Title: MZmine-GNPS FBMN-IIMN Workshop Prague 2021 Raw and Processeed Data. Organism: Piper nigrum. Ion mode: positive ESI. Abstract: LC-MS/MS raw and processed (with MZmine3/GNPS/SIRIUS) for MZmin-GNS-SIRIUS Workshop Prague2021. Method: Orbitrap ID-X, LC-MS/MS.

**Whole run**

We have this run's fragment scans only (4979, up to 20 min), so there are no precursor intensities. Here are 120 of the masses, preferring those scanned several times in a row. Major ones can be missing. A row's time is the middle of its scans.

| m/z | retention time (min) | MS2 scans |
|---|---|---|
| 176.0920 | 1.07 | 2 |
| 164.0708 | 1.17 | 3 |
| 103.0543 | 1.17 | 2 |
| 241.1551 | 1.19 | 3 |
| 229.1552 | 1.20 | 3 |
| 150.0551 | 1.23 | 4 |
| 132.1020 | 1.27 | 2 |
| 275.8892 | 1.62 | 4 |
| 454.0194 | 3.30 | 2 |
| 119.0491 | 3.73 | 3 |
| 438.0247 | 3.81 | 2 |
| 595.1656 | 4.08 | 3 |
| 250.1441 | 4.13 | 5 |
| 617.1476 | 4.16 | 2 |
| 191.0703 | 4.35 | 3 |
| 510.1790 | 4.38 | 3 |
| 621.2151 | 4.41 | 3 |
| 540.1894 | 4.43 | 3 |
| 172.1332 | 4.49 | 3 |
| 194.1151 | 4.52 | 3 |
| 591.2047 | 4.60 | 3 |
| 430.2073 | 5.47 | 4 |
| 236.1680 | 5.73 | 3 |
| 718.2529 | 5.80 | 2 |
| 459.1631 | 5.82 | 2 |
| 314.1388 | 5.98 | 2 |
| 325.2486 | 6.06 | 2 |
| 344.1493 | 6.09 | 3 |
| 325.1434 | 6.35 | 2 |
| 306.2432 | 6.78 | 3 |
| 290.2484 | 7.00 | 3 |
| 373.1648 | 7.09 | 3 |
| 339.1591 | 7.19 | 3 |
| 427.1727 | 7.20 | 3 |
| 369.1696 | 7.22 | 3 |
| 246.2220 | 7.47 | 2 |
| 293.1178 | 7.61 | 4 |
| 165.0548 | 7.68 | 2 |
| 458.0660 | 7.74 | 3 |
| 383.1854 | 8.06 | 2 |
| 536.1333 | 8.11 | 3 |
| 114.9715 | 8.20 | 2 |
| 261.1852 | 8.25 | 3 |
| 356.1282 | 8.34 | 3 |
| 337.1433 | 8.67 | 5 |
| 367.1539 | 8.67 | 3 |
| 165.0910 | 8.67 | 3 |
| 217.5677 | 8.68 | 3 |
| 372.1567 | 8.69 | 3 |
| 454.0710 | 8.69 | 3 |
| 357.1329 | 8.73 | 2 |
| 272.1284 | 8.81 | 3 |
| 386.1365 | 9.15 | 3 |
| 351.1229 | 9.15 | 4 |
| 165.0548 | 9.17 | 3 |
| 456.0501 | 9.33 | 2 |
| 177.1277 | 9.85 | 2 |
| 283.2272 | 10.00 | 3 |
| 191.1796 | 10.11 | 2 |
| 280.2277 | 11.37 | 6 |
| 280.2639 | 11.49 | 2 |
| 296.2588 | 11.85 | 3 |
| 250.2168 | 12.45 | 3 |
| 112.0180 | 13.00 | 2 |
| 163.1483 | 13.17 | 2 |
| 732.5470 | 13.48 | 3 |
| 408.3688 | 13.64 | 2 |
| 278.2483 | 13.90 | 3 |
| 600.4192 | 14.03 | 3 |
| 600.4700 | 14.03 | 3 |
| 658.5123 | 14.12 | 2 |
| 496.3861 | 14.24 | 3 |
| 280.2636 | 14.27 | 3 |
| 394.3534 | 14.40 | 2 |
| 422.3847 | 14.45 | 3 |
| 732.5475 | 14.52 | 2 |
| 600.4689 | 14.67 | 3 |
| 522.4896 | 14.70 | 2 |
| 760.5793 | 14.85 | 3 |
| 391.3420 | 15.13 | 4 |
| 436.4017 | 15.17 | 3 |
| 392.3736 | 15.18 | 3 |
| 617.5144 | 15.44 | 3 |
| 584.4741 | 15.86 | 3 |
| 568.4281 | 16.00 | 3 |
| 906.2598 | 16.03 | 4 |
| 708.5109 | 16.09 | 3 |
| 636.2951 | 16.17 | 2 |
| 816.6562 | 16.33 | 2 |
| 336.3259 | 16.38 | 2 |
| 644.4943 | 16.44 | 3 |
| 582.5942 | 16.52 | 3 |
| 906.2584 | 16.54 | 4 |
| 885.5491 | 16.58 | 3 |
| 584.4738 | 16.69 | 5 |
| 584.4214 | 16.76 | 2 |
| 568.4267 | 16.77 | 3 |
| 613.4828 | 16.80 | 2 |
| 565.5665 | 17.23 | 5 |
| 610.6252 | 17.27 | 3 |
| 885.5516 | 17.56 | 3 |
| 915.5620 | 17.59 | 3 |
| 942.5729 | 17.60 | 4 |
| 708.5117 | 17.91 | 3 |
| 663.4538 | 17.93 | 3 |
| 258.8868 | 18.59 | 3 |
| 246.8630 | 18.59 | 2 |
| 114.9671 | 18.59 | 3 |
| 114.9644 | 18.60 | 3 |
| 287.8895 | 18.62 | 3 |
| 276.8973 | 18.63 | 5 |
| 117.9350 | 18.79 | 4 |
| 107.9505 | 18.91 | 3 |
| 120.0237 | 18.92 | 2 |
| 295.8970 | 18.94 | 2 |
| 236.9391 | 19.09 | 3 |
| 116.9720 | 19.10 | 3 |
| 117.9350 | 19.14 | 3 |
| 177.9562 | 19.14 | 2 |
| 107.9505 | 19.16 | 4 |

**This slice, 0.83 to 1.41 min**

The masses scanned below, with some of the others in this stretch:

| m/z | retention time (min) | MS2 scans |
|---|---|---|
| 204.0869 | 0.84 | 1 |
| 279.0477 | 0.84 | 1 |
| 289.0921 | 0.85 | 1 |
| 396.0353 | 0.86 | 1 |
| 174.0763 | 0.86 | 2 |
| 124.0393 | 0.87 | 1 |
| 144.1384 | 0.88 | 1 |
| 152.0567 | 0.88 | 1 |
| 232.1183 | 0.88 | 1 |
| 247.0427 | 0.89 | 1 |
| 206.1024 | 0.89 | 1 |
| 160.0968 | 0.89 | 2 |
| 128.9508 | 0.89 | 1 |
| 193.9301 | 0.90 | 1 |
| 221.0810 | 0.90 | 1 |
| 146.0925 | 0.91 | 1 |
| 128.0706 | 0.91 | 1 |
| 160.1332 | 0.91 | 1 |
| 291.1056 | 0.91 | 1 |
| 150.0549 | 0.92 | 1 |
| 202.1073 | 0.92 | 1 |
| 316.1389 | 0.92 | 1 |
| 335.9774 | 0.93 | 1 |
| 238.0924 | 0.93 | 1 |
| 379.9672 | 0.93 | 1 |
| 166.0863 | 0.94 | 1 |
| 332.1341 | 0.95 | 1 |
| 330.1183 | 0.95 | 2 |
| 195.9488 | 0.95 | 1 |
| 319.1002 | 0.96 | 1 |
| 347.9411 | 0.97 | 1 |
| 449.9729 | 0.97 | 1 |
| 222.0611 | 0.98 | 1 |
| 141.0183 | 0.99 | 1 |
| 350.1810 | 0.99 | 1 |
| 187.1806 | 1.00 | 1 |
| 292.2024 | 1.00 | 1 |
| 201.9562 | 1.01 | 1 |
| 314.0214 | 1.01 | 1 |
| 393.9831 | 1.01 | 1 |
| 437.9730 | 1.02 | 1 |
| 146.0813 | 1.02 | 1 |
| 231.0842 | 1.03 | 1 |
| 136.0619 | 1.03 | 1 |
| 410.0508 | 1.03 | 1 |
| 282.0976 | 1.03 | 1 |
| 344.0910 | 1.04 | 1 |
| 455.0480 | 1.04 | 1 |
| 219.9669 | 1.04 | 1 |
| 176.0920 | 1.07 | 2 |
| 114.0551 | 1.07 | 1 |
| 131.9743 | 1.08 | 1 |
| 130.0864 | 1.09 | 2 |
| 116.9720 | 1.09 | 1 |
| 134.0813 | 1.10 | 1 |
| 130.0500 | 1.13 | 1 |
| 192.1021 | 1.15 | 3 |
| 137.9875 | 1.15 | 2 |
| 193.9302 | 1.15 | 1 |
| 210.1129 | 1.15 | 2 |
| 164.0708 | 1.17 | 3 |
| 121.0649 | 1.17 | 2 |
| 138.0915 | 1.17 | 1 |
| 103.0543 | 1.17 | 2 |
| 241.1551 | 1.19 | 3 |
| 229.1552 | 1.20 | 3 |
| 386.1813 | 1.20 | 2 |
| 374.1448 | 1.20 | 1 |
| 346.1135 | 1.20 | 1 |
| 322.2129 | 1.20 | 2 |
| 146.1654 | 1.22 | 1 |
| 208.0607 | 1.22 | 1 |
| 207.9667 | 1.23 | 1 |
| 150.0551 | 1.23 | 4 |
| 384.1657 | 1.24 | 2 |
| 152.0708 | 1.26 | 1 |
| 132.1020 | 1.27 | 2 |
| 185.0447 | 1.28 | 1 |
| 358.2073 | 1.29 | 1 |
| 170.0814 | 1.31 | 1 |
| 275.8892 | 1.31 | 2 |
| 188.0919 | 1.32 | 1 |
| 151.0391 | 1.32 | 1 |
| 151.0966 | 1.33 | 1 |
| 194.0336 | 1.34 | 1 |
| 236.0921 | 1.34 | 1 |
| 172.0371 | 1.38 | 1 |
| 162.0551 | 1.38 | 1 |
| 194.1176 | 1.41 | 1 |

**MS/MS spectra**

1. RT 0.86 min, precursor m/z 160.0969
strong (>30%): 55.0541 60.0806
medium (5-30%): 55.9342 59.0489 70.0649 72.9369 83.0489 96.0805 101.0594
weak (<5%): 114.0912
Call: Ion C7H14NO3+, likely [M+H]+ of C7H13NO3; structure open. (p = 0.98).
Peak formulas, by exact mass: m/z 114.0912 C6H12NO+ (loss of CH2O2); m/z 101.0594 C5H9O2+ (loss of C2H5NO); m/z 96.0805 C6H10N+ (loss of CH2O2 + H2O); m/z 83.0489 C5H7O+ (loss of C2H7NO2); m/z 70.0649 C4H8N+ (loss of C3H6O3); m/z 60.0806 C3H10N+ (loss of C4H4O3); m/z 59.0489 C3H7O+ (loss of C4H7NO2); m/z 55.0541 C4H7+ (loss of C3H7NO3)

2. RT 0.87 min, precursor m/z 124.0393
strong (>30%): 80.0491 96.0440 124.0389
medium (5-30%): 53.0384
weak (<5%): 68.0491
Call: [M+H]+, C6H5NO2, c1ncccc1C(=O)O, nicotinic acid [level 2] Could also be Isonicotinic acid (O=C(O)c1ccncc1). Belongs to Pyridines and derivatives.
Peak formulas, by exact mass: m/z 124.0389 C6H6NO2+ (precursor); m/z 96.0440 C5H6NO+ (loss of CO); m/z 80.0491 C5H6N+ (loss of CO2); m/z 68.0491 C4H6N+ (loss of C2O2); m/z 53.0384 C4H5+ (loss of C2HNO2)

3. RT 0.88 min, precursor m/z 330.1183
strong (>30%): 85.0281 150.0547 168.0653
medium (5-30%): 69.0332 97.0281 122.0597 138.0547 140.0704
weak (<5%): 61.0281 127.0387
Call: The ion is C14H20NO8+. (p = 1.00).
Peak formulas, by exact mass: m/z 168.0653 C8H10NO3+ (loss of C6H10O5); m/z 150.0547 C8H8NO2+ (loss of C6H12O6); m/z 140.0704 C7H10NO2+ (loss of C7H10O6); m/z 138.0547 C7H8NO2+ (loss of C7H12O6); m/z 127.0387 C6H7O3+; m/z 122.0597 C7H8NO+; m/z 97.0281 C5H5O2+; m/z 85.0281 C4H5O2+; m/z 69.0332 C4H5O+; m/z 61.0281 C2H5O2+

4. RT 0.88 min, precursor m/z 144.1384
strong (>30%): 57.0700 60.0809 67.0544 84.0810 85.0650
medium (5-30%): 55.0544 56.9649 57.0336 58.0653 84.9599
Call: The ion is C8H18NO+. (p = 1.00).
Peak formulas, by exact mass: m/z 85.0650 C5H9O+ (loss of C3H9N); m/z 84.0810 C5H10N+ (loss of C3H8O); m/z 67.0544 C5H7+; m/z 60.0809 C3H10N+ (loss of C5H8O); m/z 58.0653 C3H8N+ (loss of C5H10O); m/z 57.0700 C4H9+ (loss of C4H9NO); m/z 57.0336 C3H5O+ (loss of C5H13N); m/z 55.0544 C4H7+ (loss of C4H11NO)

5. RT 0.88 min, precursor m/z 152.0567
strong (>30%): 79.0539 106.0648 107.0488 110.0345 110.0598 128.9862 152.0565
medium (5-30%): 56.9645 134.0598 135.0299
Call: The ion is C5H6N5O+.

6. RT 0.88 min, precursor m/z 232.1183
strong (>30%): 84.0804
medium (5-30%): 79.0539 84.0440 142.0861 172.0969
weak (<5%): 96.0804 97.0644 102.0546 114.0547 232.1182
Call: Ion C10H18NO5+, likely [M+H]+ of C10H17NO5; structure open. (p = 0.86).
Peak formulas, by exact mass: m/z 232.1182 C10H18NO5+ (precursor); m/z 172.0969 C8H14NO3+ (loss of C2H4O2); m/z 142.0861 C7H12NO2+ (loss of C3H6O3); m/z 102.0546 C4H8NO2+ (loss of C6H10O3); m/z 84.0804 C5H10N+ (loss of C5H8O5); m/z 84.0440 C4H6NO+ (loss of C6H12O4); m/z 79.0539 C6H7+ (loss of C4H11NO5)

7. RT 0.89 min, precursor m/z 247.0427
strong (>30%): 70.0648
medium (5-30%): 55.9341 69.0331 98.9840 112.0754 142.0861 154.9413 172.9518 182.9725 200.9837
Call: Fragments with one fitting formula: 69.0331 C4H5O+.

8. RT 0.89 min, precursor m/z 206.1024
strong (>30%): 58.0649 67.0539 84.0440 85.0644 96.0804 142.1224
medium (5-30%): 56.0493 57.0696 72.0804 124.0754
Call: Ion C8H16NO5+, likely [M+H]+ of C8H15NO5; structure open. (p = 0.95). Likely class: Carboxylic acids and derivatives.
Peak formulas, by exact mass: m/z 124.0754 C7H10NO+; m/z 96.0804 C6H10N+ (loss of C2H6O5); m/z 85.0644 C5H9O+ (loss of C3H7NO4); m/z 84.0440 C4H6NO+ (loss of C4H10O4); m/z 72.0804 C4H10N+ (loss of C4H6O5); m/z 67.0539 C5H7+ (loss of C3H9NO5); m/z 58.0649 C3H8N+ (loss of C5H8O5); m/z 57.0696 C4H9+ (loss of C4H7NO5); m/z 56.0493 C3H6N+ (loss of C5H10O5)

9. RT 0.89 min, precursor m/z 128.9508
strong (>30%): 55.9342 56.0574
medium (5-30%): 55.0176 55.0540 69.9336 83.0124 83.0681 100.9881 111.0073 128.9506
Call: Probably not a sample metabolite as such: iron adduct ion, FeC2H3NO2+. (p = 0.97)

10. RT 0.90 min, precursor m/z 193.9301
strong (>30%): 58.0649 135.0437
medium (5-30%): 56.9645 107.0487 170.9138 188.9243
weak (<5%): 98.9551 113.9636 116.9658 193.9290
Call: No confident match or formula.

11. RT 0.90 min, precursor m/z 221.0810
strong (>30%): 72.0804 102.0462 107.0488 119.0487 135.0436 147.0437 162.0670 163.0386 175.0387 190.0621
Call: [M+H-H2O]+ of C12H14O5; a weak lead is 3,4,5-Trimethoxycinnamic acid, COc1cc(C=CC(=O)O)cc(OC)c1OC or something close to it. (p = 0.64). Likely class: Cinnamic acids and derivatives.
Candidates for C12H14O5 [M+H-H2O]+, with the chance of each: 3,4,5-Trimethoxycinnamic acid, COc1cc(C=CC(=O)O)cc(OC)c1OC, p=36%; COc1cc2c(c(OC)c1OC)CC2C(=O)O, p=4%; other, p=60%
Peak formulas, by exact mass: m/z 190.0621 C11H10O3+•; m/z 175.0387 C10H7O3+ (loss of C2H6O); m/z 163.0386 C9H7O3+ (loss of C3H6O); m/z 162.0670 C10H10O2+•; m/z 147.0437 C9H7O2+ (loss of C3H6O2); m/z 135.0436 C8H7O2+ (loss of C4H6O2); m/z 119.0487 C8H7O+ (loss of C4H6O3); m/z 107.0488 C7H7O+ (loss of C5H6O3); m/z 102.0462 C8H6+•

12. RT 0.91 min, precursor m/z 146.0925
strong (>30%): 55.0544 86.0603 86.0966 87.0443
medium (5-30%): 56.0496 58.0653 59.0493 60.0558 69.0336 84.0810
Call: Ion C5H12N3O2+, likely [M+H]+ of C5H11N3O2; structure open. (p = 0.98).
Candidates for C5H11N3O2 [M+H]+, with the chance of each: 4-guanidinobutanoic acid, NC(N)=NCCCC(=O)O, p=36%; 4-(hydrazinylmethylideneamino)butanoic acid, NN=CNCCCC(=O)O, p=6%; other, p=58%
Peak formulas, by exact mass: m/z 87.0443 C4H7O2+ (loss of CH5N3); m/z 86.0603 C4H8NO+ (loss of CH4N2O); m/z 69.0336 C4H5O+ (loss of CH7N3O); m/z 59.0493 C3H7O+ (loss of C2H5N3O); m/z 58.0653 C3H8N+ (loss of C2H4N2O2); m/z 56.0496 C3H6N+ (loss of C2H6N2O2); m/z 55.0544 C4H7+ (loss of CH5N3O2)

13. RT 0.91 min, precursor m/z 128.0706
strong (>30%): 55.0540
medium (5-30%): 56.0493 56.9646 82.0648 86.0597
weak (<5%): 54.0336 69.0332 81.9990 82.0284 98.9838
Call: The ion is C6H10NO2+. (p = 1.00).
Peak formulas, by exact mass: m/z 86.0597 C4H8NO+ (loss of C2H2O); m/z 82.0648 C5H8N+ (loss of CH2O2); m/z 82.0284 C4H4NO+ (loss of C2H6O); m/z 69.0332 C4H5O+ (loss of C2H5NO); m/z 56.0493 C3H6N+ (loss of C3H4O2); m/z 55.0540 C4H7+ (loss of C2H3NO2)

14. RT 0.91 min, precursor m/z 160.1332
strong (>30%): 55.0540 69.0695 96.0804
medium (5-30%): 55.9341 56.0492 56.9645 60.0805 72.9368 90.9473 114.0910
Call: The ion is C8H18NO2+. (p = 1.00).
Peak formulas, by exact mass: m/z 114.0910 C6H12NO+ (loss of C2H6O); m/z 96.0804 C6H10N+; m/z 69.0695 C5H9+ (loss of C3H9NO2); m/z 60.0805 C3H10N+ (loss of C5H8O2); m/z 56.0492 C3H6N+ (loss of C5H12O2); m/z 55.0540 C4H7+ (loss of C4H11NO2)

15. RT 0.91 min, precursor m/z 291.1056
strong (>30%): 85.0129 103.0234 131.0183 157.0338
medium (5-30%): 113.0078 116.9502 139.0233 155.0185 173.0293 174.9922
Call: Unknown.

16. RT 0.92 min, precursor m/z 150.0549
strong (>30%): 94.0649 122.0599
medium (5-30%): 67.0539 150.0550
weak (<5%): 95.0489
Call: The ion is C8H8NO2+. (p = 1.00). Likely class: Pyridines and derivatives.
Peak formulas, by exact mass: m/z 150.0550 C8H8NO2+ (precursor); m/z 122.0599 C7H8NO+ (loss of CO); m/z 94.0649 C6H8N+ (loss of C2O2); m/z 67.0539 C5H7+ (loss of C3HNO2)

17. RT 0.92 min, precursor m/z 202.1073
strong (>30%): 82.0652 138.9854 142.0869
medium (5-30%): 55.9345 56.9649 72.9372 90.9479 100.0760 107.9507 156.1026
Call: The ion is C9H16NO4+. This ion alone may not settle the call.

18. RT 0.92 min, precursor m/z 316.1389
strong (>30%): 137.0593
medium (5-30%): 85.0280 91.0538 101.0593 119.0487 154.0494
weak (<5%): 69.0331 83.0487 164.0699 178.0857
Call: The ion is C14H22NO7+. (p = 1.00). Likely class: Organooxygen compounds.
Peak formulas, by exact mass: m/z 154.0494 C7H8NO3+ (loss of C7H14O4); m/z 137.0593 C8H9O2+ (loss of C6H13NO5); m/z 119.0487 C8H7O+ (loss of C6H15NO6); m/z 101.0593 C5H9O2+; m/z 91.0538 C7H7+; m/z 85.0280 C4H5O2+; m/z 83.0487 C5H7O+

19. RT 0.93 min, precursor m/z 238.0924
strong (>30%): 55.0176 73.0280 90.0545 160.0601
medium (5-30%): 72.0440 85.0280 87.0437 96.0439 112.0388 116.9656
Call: Ion C8H16NO7+, likely [M+H]+ of C8H15NO7; structure open. (p = 0.95).
Peak formulas, by exact mass: m/z 160.0601 C6H10NO4+ (loss of C2H6O3); m/z 112.0388 C5H6NO2+; m/z 96.0439 C5H6NO+; m/z 90.0545 C3H8NO2+ (loss of C5H8O5); m/z 87.0437 C4H7O2+ (loss of C4H9NO5); m/z 85.0280 C4H5O2+ (loss of C4H11NO5); m/z 73.0280 C3H5O2+ (loss of C5H11NO5); m/z 72.0440 C3H6NO+ (loss of C5H10O6); m/z 55.0176 C3H3O+ (loss of C5H13NO6)

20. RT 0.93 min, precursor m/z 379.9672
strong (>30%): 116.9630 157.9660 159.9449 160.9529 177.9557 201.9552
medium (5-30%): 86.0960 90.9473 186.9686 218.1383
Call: Likely inorganic or metal-containing ion. (p = 0.80)

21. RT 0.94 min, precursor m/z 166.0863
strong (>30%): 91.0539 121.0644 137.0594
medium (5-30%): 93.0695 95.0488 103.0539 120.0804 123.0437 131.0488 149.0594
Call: The ion is C9H12NO2+. (p = 1.00). Likely class: Tetrahydroisoquinolines.
Peak formulas, by exact mass: m/z 149.0594 C9H9O2+ (loss of NH3); m/z 137.0594 C8H9O2+ (loss of CH3N); m/z 131.0488 C9H7O+ (loss of H2O + NH3); m/z 123.0437 C7H7O2+ (loss of C2H5N); m/z 121.0644 C8H9O+ (loss of CH3NO); m/z 120.0804 C8H10N+ (loss of CH2O2); m/z 103.0539 C8H7+ (loss of CH5NO2); m/z 95.0488 C6H7O+ (loss of C3H5NO); m/z 93.0695 C7H9+ (loss of C2H3NO2); m/z 91.0539 C7H7+ (loss of C2H5NO2)

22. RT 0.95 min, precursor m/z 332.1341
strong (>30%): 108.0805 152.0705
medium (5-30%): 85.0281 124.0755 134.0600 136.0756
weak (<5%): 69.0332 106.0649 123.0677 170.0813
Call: The ion is C14H22NO8+. (p = 1.00). Likely class: Pyridines and derivatives.
Peak formulas, by exact mass: m/z 152.0705 C8H10NO2+ (loss of C6H12O6); m/z 136.0756 C8H10NO+ (loss of C6H12O7); m/z 134.0600 C8H8NO+ (loss of C6H14O7); m/z 124.0755 C7H10NO+; m/z 108.0805 C7H10N+; m/z 85.0281 C4H5O2+

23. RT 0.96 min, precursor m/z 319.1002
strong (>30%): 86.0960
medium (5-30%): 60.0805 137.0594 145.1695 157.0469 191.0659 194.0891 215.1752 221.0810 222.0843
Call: Losses from the precursor: C6H10O5 to 157.0469. Fragments with one fitting formula: 86.0960 C5H12N+, 60.0805 C3H10N+.

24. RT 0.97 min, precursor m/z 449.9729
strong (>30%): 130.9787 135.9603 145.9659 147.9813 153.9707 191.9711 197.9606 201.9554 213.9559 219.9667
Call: Likely inorganic or metal-containing ion. (p = 0.80)

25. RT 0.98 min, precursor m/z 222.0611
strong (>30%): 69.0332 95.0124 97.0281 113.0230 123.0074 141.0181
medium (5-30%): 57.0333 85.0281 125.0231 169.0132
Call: Ion C7H12NO7+, likely [M+NH4]+ of C7H8O7; structure open. (p = 0.99).
Peak formulas, by exact mass: m/z 169.0132 C7H5O5+ (loss of 2 H2O + NH3); m/z 141.0181 C6H5O4+; m/z 125.0231 C6H5O3+; m/z 113.0230 C5H5O3+ (loss of C2H7NO4); m/z 97.0281 C5H5O2+ (loss of C2H7NO5); m/z 95.0124 C5H3O2+; m/z 85.0281 C4H5O2+ (loss of C3H7NO5); m/z 69.0332 C4H5O+ (loss of C3H7NO6); m/z 57.0333 C3H5O+ (loss of C4H7NO6)

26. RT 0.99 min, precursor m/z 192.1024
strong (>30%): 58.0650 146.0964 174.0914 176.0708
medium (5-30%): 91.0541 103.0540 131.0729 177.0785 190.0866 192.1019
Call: The ion is C11H14NO2+. May be an in-source fragment. (p = 0.97).
Peak formulas, by exact mass: m/z 192.1019 C11H14NO2+ (precursor); m/z 177.0785 C10H11NO2+•; m/z 176.0708 C10H10NO2+ (loss of CH4); m/z 174.0914 C11H12NO+ (loss of H2O); m/z 146.0964 C10H12N+ (loss of CH2O2); m/z 131.0729 C9H9N+•; m/z 103.0540 C8H7+ (loss of C3H7NO2); m/z 91.0541 C7H7+ (loss of C4H7NO2); m/z 58.0650 C3H8N+ (loss of C8H6O2)

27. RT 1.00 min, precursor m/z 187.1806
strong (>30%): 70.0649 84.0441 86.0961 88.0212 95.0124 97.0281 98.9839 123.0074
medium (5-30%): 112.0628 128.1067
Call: Tentative composition C10H23N2O+. This spectrum alone may not be enough to confirm it. Much of the strong signal is not assigned to this ion.

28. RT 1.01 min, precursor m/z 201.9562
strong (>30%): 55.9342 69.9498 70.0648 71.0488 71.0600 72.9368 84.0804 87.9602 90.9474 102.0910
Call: Likely inorganic or metal-containing ion. (p = 0.80)

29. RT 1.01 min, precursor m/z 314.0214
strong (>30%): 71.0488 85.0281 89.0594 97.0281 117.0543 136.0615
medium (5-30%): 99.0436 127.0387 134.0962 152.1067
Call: Fragments with one fitting formula: 99.0436 C5H7O2+, 97.0281 C5H5O2+, 89.0594 C4H9O2+, 85.0281 C4H5O2+, 71.0488 C4H7O+.

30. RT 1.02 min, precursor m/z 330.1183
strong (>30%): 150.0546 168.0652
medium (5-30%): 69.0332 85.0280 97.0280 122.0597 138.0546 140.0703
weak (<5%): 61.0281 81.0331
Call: The ion is C14H20NO8+. (p = 1.00).
Peak formulas, by exact mass: m/z 168.0652 C8H10NO3+ (loss of C6H10O5); m/z 150.0546 C8H8NO2+ (loss of C6H12O6); m/z 140.0703 C7H10NO2+ (loss of C7H10O6); m/z 138.0546 C7H8NO2+ (loss of C7H12O6); m/z 122.0597 C7H8NO+; m/z 97.0280 C5H5O2+; m/z 85.0280 C4H5O2+; m/z 81.0331 C5H5O+; m/z 69.0332 C4H5O+; m/z 61.0281 C2H5O2+

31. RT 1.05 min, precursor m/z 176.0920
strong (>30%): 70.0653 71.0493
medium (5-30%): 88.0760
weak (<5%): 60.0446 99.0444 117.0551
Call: The ion is C7H14NO4+. (p = 1.00).
Peak formulas, by exact mass: m/z 88.0760 C4H10NO+ (loss of C3H4O3); m/z 71.0493 C4H7O+ (loss of C3H7NO3); m/z 70.0653 C4H8N+ (loss of C3H6O4)

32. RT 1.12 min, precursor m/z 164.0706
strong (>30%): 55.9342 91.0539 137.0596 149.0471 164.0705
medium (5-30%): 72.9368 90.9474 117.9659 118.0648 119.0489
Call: The ion is C9H10NO2+. (p = 0.99).
Peak formulas, by exact mass: m/z 164.0705 C9H10NO2+ (precursor); m/z 149.0471 C8H7NO2+•; m/z 137.0596 C8H9O2+ (loss of HCN); m/z 119.0489 C8H7O+ (loss of CH3NO); m/z 118.0648 C8H8N+ (loss of CH2O2); m/z 91.0539 C7H7+ (loss of C2H3NO2)

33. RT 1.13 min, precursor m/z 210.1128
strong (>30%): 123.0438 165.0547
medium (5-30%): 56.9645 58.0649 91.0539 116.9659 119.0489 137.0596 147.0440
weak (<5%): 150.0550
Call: Ion C11H16NO3+, likely [M+H]+ of C11H15NO3; structure open. (p = 0.93).
Peak formulas, by exact mass: m/z 165.0547 C9H9O3+ (loss of C2H7N); m/z 147.0440 C9H7O2+; m/z 137.0596 C8H9O2+ (loss of C3H7NO); m/z 123.0438 C7H7O2+ (loss of C4H9NO); m/z 119.0489 C8H7O+ (loss of C3H9NO2); m/z 91.0539 C7H7+ (loss of C4H9NO3); m/z 58.0649 C3H8N+ (loss of C8H8O3)

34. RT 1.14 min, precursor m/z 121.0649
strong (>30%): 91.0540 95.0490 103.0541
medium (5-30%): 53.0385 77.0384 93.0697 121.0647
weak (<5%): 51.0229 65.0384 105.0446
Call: The ion is C8H9O+. (p = 1.00).
Peak formulas, by exact mass: m/z 121.0647 C8H9O+ (precursor); m/z 103.0541 C8H7+ (loss of H2O); m/z 95.0490 C6H7O+ (loss of C2H2); m/z 93.0697 C7H9+ (loss of CO); m/z 91.0540 C7H7+ (loss of CH2O); m/z 77.0384 C6H5+ (loss of C2H4O); m/z 53.0385 C4H5+ (loss of C4H4O); m/z 51.0229 C4H3+ (loss of C4H6O)

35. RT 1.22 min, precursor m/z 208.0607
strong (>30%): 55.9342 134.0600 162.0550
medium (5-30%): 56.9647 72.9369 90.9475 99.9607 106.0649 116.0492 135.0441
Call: Ion C10H10NO4+, likely [M+H]+ of C10H9NO4; structure open. (p = 0.74).
Candidates for C10H9NO4 [M+H]+, with the chance of each: 6,8-dihydroxy-3,4-dihydroisoquinoline-3-carboxylic acid, O=C(O)C1Cc2cc(O)cc(O)c2C=N1, p=15%; JS-1, O=C(O)C1Cc2cc(O)c(O)cc2C=N1, p=10%; other, p=75%
Peak formulas, by exact mass: m/z 162.0550 C9H8NO2+ (loss of CH2O2); m/z 135.0441 C8H7O2+ (loss of C2H3NO2); m/z 134.0600 C8H8NO+ (loss of C2H2O3); m/z 116.0492 C8H6N+ (loss of C2H4O4); m/z 106.0649 C7H8N+ (loss of C3H2O4)

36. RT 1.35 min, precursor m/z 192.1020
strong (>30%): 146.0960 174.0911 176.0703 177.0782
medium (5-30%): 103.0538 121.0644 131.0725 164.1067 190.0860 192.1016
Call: The ion is C11H14NO2+. (p = 0.98).
Peak formulas, by exact mass: m/z 192.1016 C11H14NO2+ (precursor); m/z 177.0782 C10H11NO2+•; m/z 176.0703 C10H10NO2+ (loss of CH4); m/z 174.0911 C11H12NO+ (loss of H2O); m/z 164.1067 C10H14NO+ (loss of CO); m/z 146.0960 C10H12N+ (loss of CH2O2); m/z 131.0725 C9H9N+•; m/z 121.0644 C8H9O+ (loss of C3H5NO); m/z 103.0538 C8H7+ (loss of C3H7NO2)

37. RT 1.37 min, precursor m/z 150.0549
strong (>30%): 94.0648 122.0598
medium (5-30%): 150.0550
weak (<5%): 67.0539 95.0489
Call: The ion is C8H8NO2+. (p = 1.00). Likely class: Pyridines and derivatives.
Peak formulas, by exact mass: m/z 150.0550 C8H8NO2+ (precursor); m/z 122.0598 C7H8NO+ (loss of CO); m/z 94.0648 C6H8N+ (loss of C2O2)

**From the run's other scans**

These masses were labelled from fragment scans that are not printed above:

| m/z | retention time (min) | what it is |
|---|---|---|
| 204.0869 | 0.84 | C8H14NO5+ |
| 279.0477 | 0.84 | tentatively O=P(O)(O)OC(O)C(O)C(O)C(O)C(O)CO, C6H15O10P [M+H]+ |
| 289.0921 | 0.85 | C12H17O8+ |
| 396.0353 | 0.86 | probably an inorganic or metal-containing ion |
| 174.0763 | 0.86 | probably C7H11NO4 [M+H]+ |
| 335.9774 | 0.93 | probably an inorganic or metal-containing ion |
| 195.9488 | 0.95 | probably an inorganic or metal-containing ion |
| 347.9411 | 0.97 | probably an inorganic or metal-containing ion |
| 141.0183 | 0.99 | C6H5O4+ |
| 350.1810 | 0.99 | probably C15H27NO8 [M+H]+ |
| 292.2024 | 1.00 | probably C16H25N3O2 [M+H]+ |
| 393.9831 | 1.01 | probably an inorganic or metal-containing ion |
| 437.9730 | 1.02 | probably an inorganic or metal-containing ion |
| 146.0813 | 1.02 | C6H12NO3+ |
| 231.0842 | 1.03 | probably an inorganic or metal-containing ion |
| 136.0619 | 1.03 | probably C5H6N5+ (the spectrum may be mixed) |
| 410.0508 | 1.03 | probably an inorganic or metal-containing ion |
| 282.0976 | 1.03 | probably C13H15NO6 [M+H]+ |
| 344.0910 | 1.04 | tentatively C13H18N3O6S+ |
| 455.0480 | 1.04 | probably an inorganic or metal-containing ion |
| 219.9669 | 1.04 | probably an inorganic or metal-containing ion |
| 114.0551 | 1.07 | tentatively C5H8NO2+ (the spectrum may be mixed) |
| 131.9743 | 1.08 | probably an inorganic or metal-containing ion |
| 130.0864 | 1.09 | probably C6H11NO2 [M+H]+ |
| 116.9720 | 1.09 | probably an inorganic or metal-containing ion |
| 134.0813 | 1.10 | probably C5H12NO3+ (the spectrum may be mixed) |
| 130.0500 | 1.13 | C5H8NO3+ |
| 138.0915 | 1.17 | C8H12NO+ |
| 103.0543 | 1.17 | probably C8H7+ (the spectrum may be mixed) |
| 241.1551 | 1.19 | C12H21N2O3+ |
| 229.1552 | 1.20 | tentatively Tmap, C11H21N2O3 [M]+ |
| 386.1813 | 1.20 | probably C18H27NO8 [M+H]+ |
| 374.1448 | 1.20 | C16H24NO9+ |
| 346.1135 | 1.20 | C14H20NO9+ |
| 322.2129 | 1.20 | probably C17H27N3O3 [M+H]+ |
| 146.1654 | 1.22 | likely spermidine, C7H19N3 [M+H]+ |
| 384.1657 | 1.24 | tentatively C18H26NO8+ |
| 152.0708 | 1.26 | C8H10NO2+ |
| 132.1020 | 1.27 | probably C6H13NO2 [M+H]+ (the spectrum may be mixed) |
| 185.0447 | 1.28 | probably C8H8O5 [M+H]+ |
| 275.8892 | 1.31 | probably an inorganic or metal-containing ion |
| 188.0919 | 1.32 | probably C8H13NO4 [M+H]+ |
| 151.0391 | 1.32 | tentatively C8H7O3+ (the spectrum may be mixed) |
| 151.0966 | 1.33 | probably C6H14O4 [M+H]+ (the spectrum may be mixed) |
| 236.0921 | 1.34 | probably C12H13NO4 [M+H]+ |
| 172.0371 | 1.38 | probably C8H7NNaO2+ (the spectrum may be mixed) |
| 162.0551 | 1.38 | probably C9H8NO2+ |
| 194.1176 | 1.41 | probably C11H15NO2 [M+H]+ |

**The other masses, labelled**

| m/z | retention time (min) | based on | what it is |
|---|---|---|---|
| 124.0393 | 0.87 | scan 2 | putatively nicotinic acid or an isomer, C6H5NO2 [M+H]+ |
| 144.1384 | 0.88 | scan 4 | C8H18NO+ |
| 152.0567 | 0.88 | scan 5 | probably C5H6N5O+ |
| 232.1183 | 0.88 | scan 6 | probably C10H17NO5 [M+H]+ |
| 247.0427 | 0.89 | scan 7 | unknown |
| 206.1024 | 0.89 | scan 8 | probably C8H15NO5 [M+H]+ |
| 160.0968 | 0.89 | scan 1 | probably C7H13NO3 [M+H]+ |
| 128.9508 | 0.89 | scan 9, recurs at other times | probably an iron adduct ion (perhaps background, or a peak's tail) |
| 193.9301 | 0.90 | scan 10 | unknown |
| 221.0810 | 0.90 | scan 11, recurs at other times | tentatively 3,4,5-Trimethoxycinnamic acid or an isomer, C12H14O5 [M+H-H2O]+ (perhaps background, or a peak's tail) |
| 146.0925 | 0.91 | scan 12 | probably C5H11N3O2 [M+H]+ |
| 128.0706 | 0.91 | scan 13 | C6H10NO2+ |
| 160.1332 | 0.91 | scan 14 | C8H18NO2+ |
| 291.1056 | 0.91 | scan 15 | unknown |
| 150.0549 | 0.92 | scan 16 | C8H8NO2+ |
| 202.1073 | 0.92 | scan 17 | probably C9H16NO4+ |
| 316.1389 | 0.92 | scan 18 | C14H22NO7+ |
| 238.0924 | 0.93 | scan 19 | probably C8H15NO7 [M+H]+ |
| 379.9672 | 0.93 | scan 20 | probably an inorganic or metal-containing ion |
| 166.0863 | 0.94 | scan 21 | C9H12NO2+ |
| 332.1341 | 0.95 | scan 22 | C14H22NO8+ |
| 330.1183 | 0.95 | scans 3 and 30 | C14H20NO8+ |
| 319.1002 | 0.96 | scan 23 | unknown |
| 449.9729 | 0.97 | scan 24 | probably an inorganic or metal-containing ion |
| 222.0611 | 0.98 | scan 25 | probably C7H8O7 [M+NH4]+ |
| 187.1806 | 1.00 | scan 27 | tentatively C10H23N2O+ (the spectrum may be mixed) |
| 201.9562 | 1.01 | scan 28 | probably an inorganic or metal-containing ion |
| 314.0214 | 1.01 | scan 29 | unknown |
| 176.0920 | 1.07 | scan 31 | C7H14NO4+ |
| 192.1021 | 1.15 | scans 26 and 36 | C11H14NO2+ |
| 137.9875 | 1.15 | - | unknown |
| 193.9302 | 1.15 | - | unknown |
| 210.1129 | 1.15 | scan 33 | probably C11H15NO3 [M+H]+ |
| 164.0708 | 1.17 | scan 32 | C9H10NO2+ |
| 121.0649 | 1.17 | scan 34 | C8H9O+ |
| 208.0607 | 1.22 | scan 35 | probably C10H9NO4 [M+H]+ |
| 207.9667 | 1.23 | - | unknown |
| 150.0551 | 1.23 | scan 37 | C8H8NO2+ |
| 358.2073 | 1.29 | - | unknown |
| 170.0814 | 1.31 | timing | probably [M+H-H2O]+ of the molecule that gives 188.0919 (C8H13NO4) |
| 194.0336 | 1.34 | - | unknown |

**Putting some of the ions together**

- At 1.32 min, 2 masses probably come from one molecule, C8H13NO4: 188.0919 [M+H]+ and 170.0814 [M+H-H2O]+.